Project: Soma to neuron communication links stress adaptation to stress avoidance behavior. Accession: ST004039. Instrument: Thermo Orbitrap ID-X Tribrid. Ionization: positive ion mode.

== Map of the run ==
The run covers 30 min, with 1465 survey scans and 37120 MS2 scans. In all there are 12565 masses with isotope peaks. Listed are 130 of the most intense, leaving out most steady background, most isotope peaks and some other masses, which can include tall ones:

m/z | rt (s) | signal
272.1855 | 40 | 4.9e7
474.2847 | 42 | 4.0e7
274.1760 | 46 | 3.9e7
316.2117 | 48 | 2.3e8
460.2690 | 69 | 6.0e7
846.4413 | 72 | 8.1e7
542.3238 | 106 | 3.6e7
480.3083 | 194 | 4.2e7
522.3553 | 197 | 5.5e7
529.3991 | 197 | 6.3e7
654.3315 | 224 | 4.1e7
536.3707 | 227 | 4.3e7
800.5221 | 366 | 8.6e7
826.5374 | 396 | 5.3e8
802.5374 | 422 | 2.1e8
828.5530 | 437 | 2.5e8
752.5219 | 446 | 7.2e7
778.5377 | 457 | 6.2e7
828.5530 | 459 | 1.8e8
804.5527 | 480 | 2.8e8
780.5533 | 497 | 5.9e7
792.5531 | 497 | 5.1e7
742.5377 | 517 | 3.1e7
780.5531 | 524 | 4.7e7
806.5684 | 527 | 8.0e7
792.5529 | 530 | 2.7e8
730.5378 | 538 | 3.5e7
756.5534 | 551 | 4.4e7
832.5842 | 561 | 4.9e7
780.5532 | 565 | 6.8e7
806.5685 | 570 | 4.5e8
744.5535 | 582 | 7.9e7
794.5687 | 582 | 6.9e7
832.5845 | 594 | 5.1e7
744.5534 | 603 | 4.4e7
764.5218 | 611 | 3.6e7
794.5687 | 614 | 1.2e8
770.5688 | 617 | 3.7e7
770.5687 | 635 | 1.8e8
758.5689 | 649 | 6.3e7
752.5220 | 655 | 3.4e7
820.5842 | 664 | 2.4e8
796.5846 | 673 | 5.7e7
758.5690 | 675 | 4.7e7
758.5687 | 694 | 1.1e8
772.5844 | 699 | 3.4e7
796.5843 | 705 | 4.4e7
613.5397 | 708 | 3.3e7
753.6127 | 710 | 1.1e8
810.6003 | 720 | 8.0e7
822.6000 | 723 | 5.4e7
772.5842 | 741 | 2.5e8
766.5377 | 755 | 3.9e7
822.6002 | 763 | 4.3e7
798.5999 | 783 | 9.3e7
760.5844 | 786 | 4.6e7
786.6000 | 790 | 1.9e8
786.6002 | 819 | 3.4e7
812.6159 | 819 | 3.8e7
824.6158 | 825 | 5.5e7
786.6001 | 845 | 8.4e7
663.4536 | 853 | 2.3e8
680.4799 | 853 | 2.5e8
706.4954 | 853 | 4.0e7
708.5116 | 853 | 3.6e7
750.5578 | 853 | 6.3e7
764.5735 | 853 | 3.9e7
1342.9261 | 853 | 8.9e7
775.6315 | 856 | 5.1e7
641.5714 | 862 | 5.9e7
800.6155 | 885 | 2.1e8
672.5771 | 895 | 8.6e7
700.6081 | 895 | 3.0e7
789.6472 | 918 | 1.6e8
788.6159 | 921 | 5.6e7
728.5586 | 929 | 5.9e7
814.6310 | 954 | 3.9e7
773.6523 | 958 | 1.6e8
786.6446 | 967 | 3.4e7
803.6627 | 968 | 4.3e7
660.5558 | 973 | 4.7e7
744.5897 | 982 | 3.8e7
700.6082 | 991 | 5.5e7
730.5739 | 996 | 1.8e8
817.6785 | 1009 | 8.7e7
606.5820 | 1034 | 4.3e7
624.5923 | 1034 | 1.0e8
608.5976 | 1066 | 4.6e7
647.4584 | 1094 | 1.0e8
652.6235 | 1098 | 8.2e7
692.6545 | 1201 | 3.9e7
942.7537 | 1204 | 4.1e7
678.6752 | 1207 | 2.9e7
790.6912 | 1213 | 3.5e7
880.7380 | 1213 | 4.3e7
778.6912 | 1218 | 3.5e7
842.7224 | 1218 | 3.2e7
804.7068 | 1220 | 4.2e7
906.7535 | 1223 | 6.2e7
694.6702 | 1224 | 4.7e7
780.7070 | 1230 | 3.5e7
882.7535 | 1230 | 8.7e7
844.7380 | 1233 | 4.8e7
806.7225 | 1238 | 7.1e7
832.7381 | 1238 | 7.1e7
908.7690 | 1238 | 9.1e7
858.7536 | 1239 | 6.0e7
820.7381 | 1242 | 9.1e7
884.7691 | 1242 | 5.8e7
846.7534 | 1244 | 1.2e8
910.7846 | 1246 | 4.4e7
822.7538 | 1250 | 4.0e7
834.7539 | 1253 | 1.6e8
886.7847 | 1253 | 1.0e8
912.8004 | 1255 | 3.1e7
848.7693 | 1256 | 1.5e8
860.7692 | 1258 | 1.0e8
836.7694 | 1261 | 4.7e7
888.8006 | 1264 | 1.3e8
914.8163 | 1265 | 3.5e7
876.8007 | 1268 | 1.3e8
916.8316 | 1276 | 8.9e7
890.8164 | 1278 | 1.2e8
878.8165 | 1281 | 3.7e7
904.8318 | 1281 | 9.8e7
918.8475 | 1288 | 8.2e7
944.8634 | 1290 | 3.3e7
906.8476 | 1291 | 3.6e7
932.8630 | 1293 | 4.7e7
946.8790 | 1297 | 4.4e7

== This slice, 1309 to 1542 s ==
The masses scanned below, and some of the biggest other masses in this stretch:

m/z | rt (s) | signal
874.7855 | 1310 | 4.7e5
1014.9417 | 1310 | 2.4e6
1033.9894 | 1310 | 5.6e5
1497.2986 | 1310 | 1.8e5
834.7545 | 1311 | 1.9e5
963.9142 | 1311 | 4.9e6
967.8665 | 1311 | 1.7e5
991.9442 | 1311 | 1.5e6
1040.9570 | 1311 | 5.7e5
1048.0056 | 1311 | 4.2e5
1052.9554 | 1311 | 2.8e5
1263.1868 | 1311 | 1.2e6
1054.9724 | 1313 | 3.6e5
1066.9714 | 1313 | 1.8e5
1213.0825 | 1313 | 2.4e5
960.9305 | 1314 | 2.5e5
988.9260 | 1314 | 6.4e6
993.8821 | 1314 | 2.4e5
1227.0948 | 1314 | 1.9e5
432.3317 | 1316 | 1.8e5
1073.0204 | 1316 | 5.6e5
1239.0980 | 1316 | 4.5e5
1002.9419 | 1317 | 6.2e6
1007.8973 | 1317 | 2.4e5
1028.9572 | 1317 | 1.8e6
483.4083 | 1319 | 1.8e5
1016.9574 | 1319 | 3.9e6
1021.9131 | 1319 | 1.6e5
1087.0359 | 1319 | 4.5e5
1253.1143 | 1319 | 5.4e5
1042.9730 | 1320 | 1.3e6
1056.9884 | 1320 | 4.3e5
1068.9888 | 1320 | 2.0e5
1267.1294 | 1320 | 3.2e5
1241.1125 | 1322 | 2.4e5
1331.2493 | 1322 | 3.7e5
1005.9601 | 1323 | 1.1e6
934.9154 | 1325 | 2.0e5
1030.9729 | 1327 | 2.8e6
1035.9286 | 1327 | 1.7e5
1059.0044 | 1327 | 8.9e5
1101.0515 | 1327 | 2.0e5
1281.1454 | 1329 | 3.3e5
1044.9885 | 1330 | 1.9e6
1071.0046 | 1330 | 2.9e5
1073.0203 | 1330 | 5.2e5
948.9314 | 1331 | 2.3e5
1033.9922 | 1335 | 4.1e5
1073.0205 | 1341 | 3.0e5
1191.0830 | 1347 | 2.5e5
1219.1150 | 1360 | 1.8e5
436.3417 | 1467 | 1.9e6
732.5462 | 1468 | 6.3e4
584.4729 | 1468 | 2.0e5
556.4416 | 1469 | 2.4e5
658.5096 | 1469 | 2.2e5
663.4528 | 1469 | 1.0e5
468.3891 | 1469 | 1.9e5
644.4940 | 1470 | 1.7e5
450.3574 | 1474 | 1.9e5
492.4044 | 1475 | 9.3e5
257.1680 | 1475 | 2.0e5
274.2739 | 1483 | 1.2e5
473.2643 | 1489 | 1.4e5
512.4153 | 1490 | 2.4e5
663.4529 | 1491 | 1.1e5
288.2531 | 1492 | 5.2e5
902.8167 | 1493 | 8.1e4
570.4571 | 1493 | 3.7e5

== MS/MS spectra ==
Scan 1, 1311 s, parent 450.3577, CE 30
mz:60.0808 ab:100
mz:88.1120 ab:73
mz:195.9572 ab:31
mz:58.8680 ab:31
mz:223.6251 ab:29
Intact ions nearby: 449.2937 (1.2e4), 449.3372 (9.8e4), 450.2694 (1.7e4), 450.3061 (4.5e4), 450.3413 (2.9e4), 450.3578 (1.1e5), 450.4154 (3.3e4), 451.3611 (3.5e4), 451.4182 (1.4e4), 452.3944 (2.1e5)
Best ion formula, uncertain: C27H48NO4+. (p = 0.51) The spectrum may be mixed.
Fragment ions:
  88.1120: C5H14N+
  60.0808: C3H10N+

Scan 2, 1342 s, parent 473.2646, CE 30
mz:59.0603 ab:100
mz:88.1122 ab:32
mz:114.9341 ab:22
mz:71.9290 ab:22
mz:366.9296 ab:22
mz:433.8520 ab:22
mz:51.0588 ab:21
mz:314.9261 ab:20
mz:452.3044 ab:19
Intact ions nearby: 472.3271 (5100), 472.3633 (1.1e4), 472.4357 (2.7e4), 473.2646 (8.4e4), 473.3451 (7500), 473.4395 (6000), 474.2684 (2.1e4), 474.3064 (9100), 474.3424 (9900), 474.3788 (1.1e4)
Fragments with one fitting formula: 88.1122 C5H14N+, 59.0603 C2H7N2+. Tentative formulas, best first: C26H37N2O6+ 0.16. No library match.

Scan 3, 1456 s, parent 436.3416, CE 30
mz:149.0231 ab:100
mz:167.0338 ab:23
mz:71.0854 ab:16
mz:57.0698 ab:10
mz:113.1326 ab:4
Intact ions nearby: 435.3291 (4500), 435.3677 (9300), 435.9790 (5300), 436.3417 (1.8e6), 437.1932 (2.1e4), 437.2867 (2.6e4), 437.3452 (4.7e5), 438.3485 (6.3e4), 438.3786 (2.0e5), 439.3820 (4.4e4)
Likely formula C26H42O4 ([M+NH4]+, ion C26H46NO4+). (p = 0.96). Class: Benzene and substituted derivatives.
Fragment ions:
  167.0338: C8H7O4+
  149.0231: C8H5O3+
  71.0854: C5H11+
  57.0698: C4H9+

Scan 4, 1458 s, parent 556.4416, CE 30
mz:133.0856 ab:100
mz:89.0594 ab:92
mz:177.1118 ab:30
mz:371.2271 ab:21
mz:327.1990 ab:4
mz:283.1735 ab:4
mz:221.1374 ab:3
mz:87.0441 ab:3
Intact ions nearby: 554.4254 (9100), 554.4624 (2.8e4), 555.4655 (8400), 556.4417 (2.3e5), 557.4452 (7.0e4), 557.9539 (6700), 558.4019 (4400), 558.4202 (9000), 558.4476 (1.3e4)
Tentatively Octaethylene glycol monododecyl ether, CCCCCCCCCCCCOCCOCCOCCOCCOCCOCCOCCOCCO or a related isomer (C28H58O9, [M+NH4]+). (p = 0.70). Class: Organooxygen compounds.
Fragment ions:
  371.2271: C16H35O9+
  177.1118: C8H17O4+
  133.0856: C6H13O3+
  89.0594: C4H9O2+

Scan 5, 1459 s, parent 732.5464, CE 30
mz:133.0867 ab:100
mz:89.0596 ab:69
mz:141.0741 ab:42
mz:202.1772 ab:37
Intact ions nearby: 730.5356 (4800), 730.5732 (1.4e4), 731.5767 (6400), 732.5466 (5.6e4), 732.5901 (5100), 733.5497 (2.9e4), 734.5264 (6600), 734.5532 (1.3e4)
Best ion formula, uncertain: C36H78NO13+.

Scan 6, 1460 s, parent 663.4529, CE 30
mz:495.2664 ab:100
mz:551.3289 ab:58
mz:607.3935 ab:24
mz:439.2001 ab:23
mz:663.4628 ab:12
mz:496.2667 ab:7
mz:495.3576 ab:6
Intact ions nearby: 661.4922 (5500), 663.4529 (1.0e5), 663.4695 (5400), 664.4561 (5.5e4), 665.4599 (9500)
Likely Tris(2,4-di-tert-butylphenyl)phosphate, CC(C)(C)c1ccc(OP(=O)(Oc2ccc(C(C)(C)C)cc2C(C)(C)C)Oc2ccc(C(C)(C)C)cc2C(C)(C)C)c(C(C)(C)C)c1 (C42H63O4P, [M+H]+).

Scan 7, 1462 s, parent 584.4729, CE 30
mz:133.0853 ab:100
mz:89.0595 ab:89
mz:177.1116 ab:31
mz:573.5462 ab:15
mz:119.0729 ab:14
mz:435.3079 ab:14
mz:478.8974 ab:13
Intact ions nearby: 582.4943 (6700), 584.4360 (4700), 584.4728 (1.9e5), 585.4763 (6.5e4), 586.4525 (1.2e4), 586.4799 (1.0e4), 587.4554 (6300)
Tentatively CCCCCCCCCCCCCCOCCOCCOCCOCCOCCOCCOCCOCCO or a related isomer (C30H62O9, [M+NH4]+). (p = 0.58). Class: Organooxygen compounds.
Fragment ions:
  177.1116: C8H17O4+
  133.0853: C6H13O3+
  89.0595: C4H9O2+

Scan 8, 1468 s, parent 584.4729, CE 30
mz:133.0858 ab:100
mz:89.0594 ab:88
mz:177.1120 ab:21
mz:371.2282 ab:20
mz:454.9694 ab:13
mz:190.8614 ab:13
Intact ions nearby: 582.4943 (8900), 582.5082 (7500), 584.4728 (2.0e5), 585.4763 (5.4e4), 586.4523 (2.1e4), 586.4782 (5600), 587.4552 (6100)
Tentatively CCCCCCCCCCCCCCOCCOCCOCCOCCOCCOCCOCCOCCO or a related isomer (C30H62O9, [M+NH4]+). (p = 0.60). Class: Organooxygen compounds.
Fragment ions:
  177.1120: C8H17O4+
  133.0858: C6H13O3+
  89.0594: C4H9O2+

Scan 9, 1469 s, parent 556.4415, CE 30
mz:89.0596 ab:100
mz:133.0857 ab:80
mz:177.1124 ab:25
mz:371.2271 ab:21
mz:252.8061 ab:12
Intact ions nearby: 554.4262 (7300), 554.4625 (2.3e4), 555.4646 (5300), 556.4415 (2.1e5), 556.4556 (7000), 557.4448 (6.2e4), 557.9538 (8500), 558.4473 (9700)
[M+NH4]+ of C28H58O9; probably Octaethylene glycol monododecyl ether, CCCCCCCCCCCCOCCOCCOCCOCCOCCOCCOCCOCCO or a near isomer. (p = 0.75). Class: Organooxygen compounds.
Fragment ions:
  371.2271: C16H35O9+
  177.1124: C8H17O4+
  133.0857: C6H13O3+
  89.0596: C4H9O2+

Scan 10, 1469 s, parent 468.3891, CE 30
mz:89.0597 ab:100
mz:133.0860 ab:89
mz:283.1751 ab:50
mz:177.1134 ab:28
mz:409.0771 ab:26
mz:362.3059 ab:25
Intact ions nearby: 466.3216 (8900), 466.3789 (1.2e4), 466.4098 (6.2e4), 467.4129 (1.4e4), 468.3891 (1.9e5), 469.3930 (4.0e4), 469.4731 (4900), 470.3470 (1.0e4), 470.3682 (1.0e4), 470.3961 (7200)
Likely formula C24H50O7 ([M+NH4]+, ion C24H54NO7+). (p = 0.88). Class: Organooxygen compounds.
Fragment ions:
  283.1751: C12H27O7+
Possible structures for C24H50O7 [M+NH4]+ (probability):
  Hexaethylene glycol monododecyl ether, CCCCCCCCCCCCOCCOCCOCCOCCOCCOCCO (0.15)
  CCCCCCCCCCC(C)OCCOCCOCCOCCOCCOCCO (in silico) (0.05)
  CCCCCCCC(CCCC)OCCOCCOCCOCCOCCOCCO (0.04)
  none of these (0.76)

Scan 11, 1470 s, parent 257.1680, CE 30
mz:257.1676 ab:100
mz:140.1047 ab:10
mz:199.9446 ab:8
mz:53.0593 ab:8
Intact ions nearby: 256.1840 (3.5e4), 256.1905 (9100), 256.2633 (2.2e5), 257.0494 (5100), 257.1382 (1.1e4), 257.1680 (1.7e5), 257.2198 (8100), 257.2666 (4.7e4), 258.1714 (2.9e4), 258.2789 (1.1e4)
Best ion formula, uncertain: C13H25N2OS+. This scan alone may not settle the call.

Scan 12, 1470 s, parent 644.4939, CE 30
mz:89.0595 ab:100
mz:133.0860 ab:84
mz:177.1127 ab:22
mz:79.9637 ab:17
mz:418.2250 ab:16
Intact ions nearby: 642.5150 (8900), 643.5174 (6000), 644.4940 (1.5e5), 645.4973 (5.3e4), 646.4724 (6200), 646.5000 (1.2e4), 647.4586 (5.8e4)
[M+NH4]+ of C32H66O11; probably CCCCCCCCCCCCOCCOCCOCCOCCOCCOCCOCCOCCOCCOCCO or a near isomer. (p = 0.71). Class: Organooxygen compounds.
Fragment ions:
  177.1127: C8H17O4+
  133.0860: C6H13O3+
  89.0595: C4H9O2+

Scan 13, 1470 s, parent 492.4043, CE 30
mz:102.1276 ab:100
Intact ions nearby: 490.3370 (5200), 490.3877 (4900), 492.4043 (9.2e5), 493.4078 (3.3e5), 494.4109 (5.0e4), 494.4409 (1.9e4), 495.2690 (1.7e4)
Best ion formula, uncertain: C30H54NO4+. This scan alone may not settle the call. (p = 0.80).
Fragment ions:
  102.1276: C6H16N+

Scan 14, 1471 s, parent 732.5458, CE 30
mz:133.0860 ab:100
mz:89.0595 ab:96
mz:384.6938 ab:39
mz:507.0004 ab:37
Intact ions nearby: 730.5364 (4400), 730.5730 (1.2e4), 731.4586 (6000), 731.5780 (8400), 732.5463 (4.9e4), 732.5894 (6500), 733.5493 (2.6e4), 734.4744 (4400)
Tentatively CCCCCCCCCCCCOCCOCCOCCOCCOCCOCCOCCOCCOCCOCCOCCOCCO or a related isomer (C36H74O13, [M+NH4]+). (p = 0.51).
Fragment ions:
  133.0860: C6H13O3+
  89.0595: C4H9O2+
Possible structures for C36H74O13 [M+NH4]+ (probability):
  CCCCCCCCCCCCOCCOCCOCCOCCOCCOCCOCCOCCOCCOCCOCCOCCO (0.37)
  CCCCCCOCCOCCOCCOCCOCCOCCOCCOCCOCCOCCOCCOCCOCCCCCC (0.04)
  none of these (0.59)

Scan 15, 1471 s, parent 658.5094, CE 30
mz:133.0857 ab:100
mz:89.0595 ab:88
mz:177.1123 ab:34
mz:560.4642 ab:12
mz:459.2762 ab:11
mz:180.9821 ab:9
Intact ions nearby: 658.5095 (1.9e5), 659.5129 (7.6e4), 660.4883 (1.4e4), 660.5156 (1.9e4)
Likely formula C33H68O11 ([M+NH4]+, ion C33H72NO11+). (p = 0.78). Class: Organooxygen compounds.
Fragment ions:
  177.1123: C8H17O4+
  133.0857: C6H13O3+
  89.0595: C4H9O2+
Possible structures for C33H68O11 [M+NH4]+ (probability):
  C13-Alcohol-10-ethoxylate, CCCCCCCCCCCCCOCCOCCOCCOCCOCCOCCOCCOCCOCCOCCO (0.23)
  CCCCCCCCCCCC(C)OCCOCCOCCOCCOCCOCCOCCOCCOCCOCCO (0.20)
  CC(C)CCCCCCCCCCOCCOCCOCCOCCOCCOCCOCCOCCOCCOCCO (0.05)
  none of these (0.52)

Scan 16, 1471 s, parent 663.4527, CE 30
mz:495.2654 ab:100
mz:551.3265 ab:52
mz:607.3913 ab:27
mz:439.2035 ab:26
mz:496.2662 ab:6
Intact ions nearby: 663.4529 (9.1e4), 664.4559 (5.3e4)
Likely Tris(2,4-di-tert-butylphenyl)phosphate, CC(C)(C)c1ccc(OP(=O)(Oc2ccc(C(C)(C)C)cc2C(C)(C)C)Oc2ccc(C(C)(C)C)cc2C(C)(C)C)c(C(C)(C)C)c1 (C42H63O4P, [M+H]+). (p = 0.80). Class: Organic phosphoric acids and derivatives.
Fragment ions:
  607.3913: C38H56O4P+ loss of C4H8
  551.3265: C34H48O4P+
  495.2654: C30H40O4P+
  439.2035: C26H32O4P+
Possible structures for C42H63O4P [M+H]+ (probability):
  Tris(2,4-di-tert-butylphenyl)phosphate, CC(C)(C)c1ccc(OP(=O)(Oc2ccc(C(C)(C)C)cc2C(C)(C)C)Oc2ccc(C(C)(C)C)cc2C(C)(C)C)c(C(C)(C)C)c1 (0.80)
  tris(3,5-ditert-butylphenyl) phosphate, CC(C)(C)c1cc(OP(=O)(Oc2cc(C(C)(C)C)cc(C(C)(C)C)c2)Oc2cc(C(C)(C)C)cc(C(C)(C)C)c2)cc(C(C)(C)C)c1 (0.04)
  none of these (0.16)

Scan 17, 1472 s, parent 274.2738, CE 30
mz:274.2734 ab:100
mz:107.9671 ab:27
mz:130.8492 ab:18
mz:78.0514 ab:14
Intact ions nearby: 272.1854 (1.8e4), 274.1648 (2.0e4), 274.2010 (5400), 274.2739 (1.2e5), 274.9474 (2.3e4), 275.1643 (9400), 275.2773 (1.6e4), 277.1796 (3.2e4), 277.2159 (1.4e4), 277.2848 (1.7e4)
Best ion formula, uncertain: C16H36NO2+.

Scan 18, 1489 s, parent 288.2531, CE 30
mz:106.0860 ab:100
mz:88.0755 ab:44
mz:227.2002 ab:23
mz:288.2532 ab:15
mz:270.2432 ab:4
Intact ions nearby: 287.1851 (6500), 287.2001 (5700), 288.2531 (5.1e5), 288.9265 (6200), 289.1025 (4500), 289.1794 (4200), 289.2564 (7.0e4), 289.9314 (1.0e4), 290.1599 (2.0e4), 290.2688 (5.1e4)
Lauryl diethanolamide, C16H33NO3, [M+H]+, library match (level 2). SMILES CCCCCCCCCCCC(=O)N(CCO)CCO Branching and double-bond position are not determined by this spectrum. Class: Fatty Acyls.
Fragment ions:
  288.2532: C16H34NO3+ (precursor)
  227.2002: C14H27O2+ loss of C2H7NO
  106.0860: C4H12NO2+
  88.0755: C4H10NO+

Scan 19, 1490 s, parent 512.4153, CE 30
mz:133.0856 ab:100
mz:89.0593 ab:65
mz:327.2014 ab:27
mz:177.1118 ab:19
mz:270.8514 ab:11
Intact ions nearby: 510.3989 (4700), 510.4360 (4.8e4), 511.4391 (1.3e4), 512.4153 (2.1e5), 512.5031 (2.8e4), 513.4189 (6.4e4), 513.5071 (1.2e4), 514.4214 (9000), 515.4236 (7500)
Likely formula C26H54O8 ([M+NH4]+, ion C26H58NO8+). (p = 0.96). Class: Organooxygen compounds.
Fragment ions:
  327.2014: C14H31O8+
  177.1118: C8H17O4+
  133.0856: C6H13O3+
  89.0593: C4H9O2+

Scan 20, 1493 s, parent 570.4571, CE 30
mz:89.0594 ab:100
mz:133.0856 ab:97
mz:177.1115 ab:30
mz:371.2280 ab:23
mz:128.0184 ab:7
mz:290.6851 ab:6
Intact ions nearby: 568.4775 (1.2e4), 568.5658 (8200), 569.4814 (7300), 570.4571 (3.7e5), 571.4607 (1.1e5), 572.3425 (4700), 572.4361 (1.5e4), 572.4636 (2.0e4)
Likely formula C29H60O9 ([M+NH4]+, ion C29H64NO9+). (p = 0.95). Class: Organooxygen compounds.
Fragment ions:
  177.1115: C8H17O4+
  133.0856: C6H13O3+
  89.0594: C4H9O2+
Possible structures for C29H60O9 [M+NH4]+ (probability):
  CCCCCCCCCCCC(C)OCCOCCOCCOCCOCCOCCOCCOCCO (0.26)
  CCCCCCCCCCCCCOCCOCCOCCOCCOCCOCCOCCOCCO (0.14)
  CCCCCCCCCCC(CC)OCCOCCOCCOCCOCCOCCOCCOCCO (in silico) (0.04)
  CCCCCCC(CCCCCC)OCCOCCOCCOCCOCCOCCOCCOCCO (in silico) (0.03)
  none of these (0.53)

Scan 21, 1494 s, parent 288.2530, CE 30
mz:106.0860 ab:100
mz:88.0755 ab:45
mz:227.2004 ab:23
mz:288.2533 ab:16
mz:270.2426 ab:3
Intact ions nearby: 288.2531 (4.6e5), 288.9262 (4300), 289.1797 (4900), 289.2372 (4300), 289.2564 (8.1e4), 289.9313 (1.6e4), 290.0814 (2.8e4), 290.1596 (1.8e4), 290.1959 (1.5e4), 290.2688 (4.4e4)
[M+H]+, C16H33NO3, CCCCCCCCCCCC(=O)N(CCO)CCO, Lauryl diethanolamide [level 2] Chain, branch and double-bond positions are not determined. Belongs to Lipids and lipid-like molecules > Fatty Acyls.
Fragment ions:
  288.2533: C16H34NO3+ (precursor)
  270.2426: C16H32NO2+ loss of H2O
  227.2004: C14H27O2+ loss of C2H7NO
  106.0860: C4H12NO2+
  88.0755: C4H10NO+

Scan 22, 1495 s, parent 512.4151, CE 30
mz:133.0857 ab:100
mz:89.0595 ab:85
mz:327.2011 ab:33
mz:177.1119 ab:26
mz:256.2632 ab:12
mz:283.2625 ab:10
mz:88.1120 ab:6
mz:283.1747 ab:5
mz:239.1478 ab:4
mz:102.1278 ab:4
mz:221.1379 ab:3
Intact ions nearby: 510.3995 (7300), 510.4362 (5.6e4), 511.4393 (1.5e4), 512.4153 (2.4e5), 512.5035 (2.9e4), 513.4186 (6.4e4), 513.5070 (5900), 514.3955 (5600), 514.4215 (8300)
Likely formula C26H54O8 ([M+NH4]+, ion C26H58NO8+). (p = 0.94). Class: Organooxygen compounds.
Fragment ions:
  327.2011: C14H31O8+
  283.1747: C12H27O7+
  256.2632: C16H34NO+
  239.1478: C10H23O6+
  177.1119: C8H17O4+
  133.0857: C6H13O3+
  89.0595: C4H9O2+

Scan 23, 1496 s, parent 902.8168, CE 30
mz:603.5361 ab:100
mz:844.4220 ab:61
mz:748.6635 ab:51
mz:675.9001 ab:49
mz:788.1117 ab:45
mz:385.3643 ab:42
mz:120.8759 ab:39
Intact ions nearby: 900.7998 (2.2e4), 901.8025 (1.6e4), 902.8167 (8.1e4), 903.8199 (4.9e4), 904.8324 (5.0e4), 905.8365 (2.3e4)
Lipid: TG 54:3 (C57H104O6, [M+NH4]+). Sum composition; the individual chains are not resolved.

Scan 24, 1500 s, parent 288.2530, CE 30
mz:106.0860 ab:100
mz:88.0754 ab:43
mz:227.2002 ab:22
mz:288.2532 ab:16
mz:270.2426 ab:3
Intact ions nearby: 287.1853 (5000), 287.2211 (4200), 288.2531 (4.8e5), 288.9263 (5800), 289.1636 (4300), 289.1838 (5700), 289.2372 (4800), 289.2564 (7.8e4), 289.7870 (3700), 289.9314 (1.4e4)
[M+H]+ of Lauryl diethanolamide (C16H33NO3); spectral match. C(O)CN(CCO)C(=O)CCCCCCCCCCC The spectrum does not place double bonds or branches. Belongs to Fatty Acyls.
Fragment ions:
  288.2532: C16H34NO3+ (precursor)
  270.2426: C16H32NO2+ loss of H2O
  227.2002: C14H27O2+ loss of C2H7NO
  106.0860: C4H12NO2+
  88.0754: C4H10NO+

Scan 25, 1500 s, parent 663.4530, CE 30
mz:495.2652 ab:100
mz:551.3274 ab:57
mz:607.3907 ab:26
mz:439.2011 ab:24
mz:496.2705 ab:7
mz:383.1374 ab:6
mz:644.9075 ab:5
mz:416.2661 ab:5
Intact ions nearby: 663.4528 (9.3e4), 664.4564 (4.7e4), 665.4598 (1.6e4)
Level 2: Tris(2,4-di-tert-butylphenyl)phosphate | C42H63O4P | [M+H]+ | CC(C)(C)c1ccc(OP(=O)(Oc2ccc(C(C)(C)C)cc2C(C)(C)C)Oc2ccc(C(C)(C)C)cc2C(C)(C)C)c(C(C)(C)C)c1. Compound class: Organic acids and derivatives / Organic phosphoric acids and derivatives.
Fragment ions:
  607.3907: C38H56O4P+ loss of C4H8
  551.3274: C34H48O4P+
  495.2652: C30H40O4P+
  439.2011: C26H32O4P+

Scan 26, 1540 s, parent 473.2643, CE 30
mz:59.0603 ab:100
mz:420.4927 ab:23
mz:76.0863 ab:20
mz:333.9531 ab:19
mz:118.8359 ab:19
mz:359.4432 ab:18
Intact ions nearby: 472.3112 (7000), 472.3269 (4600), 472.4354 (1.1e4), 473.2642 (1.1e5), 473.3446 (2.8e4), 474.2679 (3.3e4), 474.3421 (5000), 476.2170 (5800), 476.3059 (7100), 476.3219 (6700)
Fragments with one fitting formula: 76.0863 C2H10N3+, 59.0603 C2H7N2+. No confident formula. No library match.

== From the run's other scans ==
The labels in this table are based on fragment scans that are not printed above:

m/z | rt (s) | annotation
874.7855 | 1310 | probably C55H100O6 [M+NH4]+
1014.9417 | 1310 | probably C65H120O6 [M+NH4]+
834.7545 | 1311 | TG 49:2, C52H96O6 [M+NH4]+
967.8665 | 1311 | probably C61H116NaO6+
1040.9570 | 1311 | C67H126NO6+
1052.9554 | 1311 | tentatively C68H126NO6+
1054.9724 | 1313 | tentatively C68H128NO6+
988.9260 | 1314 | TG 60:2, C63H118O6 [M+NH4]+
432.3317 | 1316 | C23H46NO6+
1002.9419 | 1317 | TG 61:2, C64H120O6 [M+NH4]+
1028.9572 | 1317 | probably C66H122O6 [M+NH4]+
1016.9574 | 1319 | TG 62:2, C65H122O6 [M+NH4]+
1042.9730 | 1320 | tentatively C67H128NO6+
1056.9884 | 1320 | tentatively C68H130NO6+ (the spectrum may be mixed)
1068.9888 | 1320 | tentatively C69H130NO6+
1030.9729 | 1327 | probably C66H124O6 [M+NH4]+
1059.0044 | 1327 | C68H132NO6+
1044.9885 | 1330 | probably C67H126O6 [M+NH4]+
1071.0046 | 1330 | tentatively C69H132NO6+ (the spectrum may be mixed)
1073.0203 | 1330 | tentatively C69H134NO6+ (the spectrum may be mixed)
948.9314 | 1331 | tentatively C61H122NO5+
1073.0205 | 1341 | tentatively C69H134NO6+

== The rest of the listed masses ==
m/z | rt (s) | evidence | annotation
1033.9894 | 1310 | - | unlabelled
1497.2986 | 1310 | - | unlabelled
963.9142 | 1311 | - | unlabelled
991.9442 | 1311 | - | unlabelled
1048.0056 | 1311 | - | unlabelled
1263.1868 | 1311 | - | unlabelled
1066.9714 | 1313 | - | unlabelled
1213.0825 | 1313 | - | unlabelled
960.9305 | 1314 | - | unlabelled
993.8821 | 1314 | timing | probably [M+Na]+ of the molecule that gives 988.9260 (TG 60:2)
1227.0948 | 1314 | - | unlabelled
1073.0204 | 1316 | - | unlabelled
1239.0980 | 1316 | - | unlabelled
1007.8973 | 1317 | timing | probably [M+Na]+ of the molecule that gives 1002.9419 (TG 61:2)
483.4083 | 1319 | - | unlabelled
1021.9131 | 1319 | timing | probably [M+Na]+ of the molecule that gives 1016.9574 (TG 62:2)
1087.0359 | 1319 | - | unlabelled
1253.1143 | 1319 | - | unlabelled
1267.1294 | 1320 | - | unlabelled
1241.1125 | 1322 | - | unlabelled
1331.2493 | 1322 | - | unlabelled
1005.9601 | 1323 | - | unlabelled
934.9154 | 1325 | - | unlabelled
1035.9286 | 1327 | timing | probably [M+Na]+ of the molecule that gives 1030.9729 (C66H124O6)
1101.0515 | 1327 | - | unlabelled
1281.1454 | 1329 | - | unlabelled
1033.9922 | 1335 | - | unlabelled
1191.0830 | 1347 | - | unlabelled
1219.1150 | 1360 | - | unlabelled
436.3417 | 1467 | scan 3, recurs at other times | probably C26H42O4 [M+NH4]+ (perhaps background, or a peak's tail)
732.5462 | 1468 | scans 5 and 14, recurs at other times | tentatively CCCCCCCCCCCCOCCOCCOCCOCCOCCOCCOCCOCCOCCOCCOCCOCCO or an isomer, C36H74O13 [M+NH4]+, usually a lab contaminant (perhaps background, or a peak's tail)
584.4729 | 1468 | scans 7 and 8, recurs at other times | tentatively CCCCCCCCCCCCCCOCCOCCOCCOCCOCCOCCOCCOCCO or an isomer, C30H62O9 [M+NH4]+, usually a lab contaminant (perhaps background, or a peak's tail)
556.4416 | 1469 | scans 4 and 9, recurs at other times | likely Octaethylene glycol monododecyl ether or an isomer, C28H58O9 [M+NH4]+, usually a lab contaminant (perhaps background, or a peak's tail)
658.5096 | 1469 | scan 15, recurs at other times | probably C33H68O11 [M+NH4]+ (perhaps background, or a peak's tail)
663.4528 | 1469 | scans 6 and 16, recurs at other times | likely Tris(2,4-di-tert-butylphenyl)phosphate, C42H63O4P [M+H]+, usually a lab contaminant (perhaps background, or a peak's tail)
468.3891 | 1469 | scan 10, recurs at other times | probably C24H50O7 [M+NH4]+ (perhaps background, or a peak's tail)
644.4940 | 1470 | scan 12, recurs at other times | likely CCCCCCCCCCCCOCCOCCOCCOCCOCCOCCOCCOCCOCCOCCO or an isomer, C32H66O11 [M+NH4]+, usually a lab contaminant (perhaps background, or a peak's tail)
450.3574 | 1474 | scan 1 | tentatively C27H48NO4+ (the spectrum may be mixed)
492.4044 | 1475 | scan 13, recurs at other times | tentatively C30H54NO4+ (perhaps background, or a peak's tail)
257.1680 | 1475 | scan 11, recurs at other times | tentatively C13H25N2OS+ (perhaps background, or a peak's tail)
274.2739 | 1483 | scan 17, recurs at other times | tentatively C16H36NO2+ (perhaps background, or a peak's tail)
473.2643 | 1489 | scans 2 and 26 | unlabelled
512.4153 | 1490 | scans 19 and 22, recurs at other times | probably C26H54O8 [M+NH4]+ (perhaps background, or a peak's tail)
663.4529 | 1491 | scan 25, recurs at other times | putatively Tris(2,4-di-tert-butylphenyl)phosphate, C42H63O4P [M+H]+, usually a lab contaminant (perhaps background, or a peak's tail)
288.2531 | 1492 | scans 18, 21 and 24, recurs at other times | putatively Lauryl diethanolamide or an isomer, C16H33NO3 [M+H]+, usually a lab contaminant (perhaps background, or a peak's tail)
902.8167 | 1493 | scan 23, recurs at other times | TG 54:3, C57H104O6 [M+NH4]+ (perhaps background, or a peak's tail)
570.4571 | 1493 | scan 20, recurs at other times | probably C29H60O9 [M+NH4]+ (perhaps background, or a peak's tail)

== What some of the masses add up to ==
- At 1314 s, 2 masses probably come from one molecule, TG 60:2 (C63H118O6): 988.9260 [M+NH4]+ and 993.8821 [M+Na]+.
- At 1317 s, 2 masses probably come from one molecule, TG 61:2 (C64H120O6): 1002.9419 [M+NH4]+ and 1007.8973 [M+Na]+.
- At 1319 s, 2 masses probably come from one molecule, TG 62:2 (C65H122O6): 1016.9574 [M+NH4]+ and 1021.9131 [M+Na]+.
- At 1327 s, 2 masses probably come from one molecule, C66H124O6: 1030.9729 [M+NH4]+ and 1035.9286 [M+Na]+.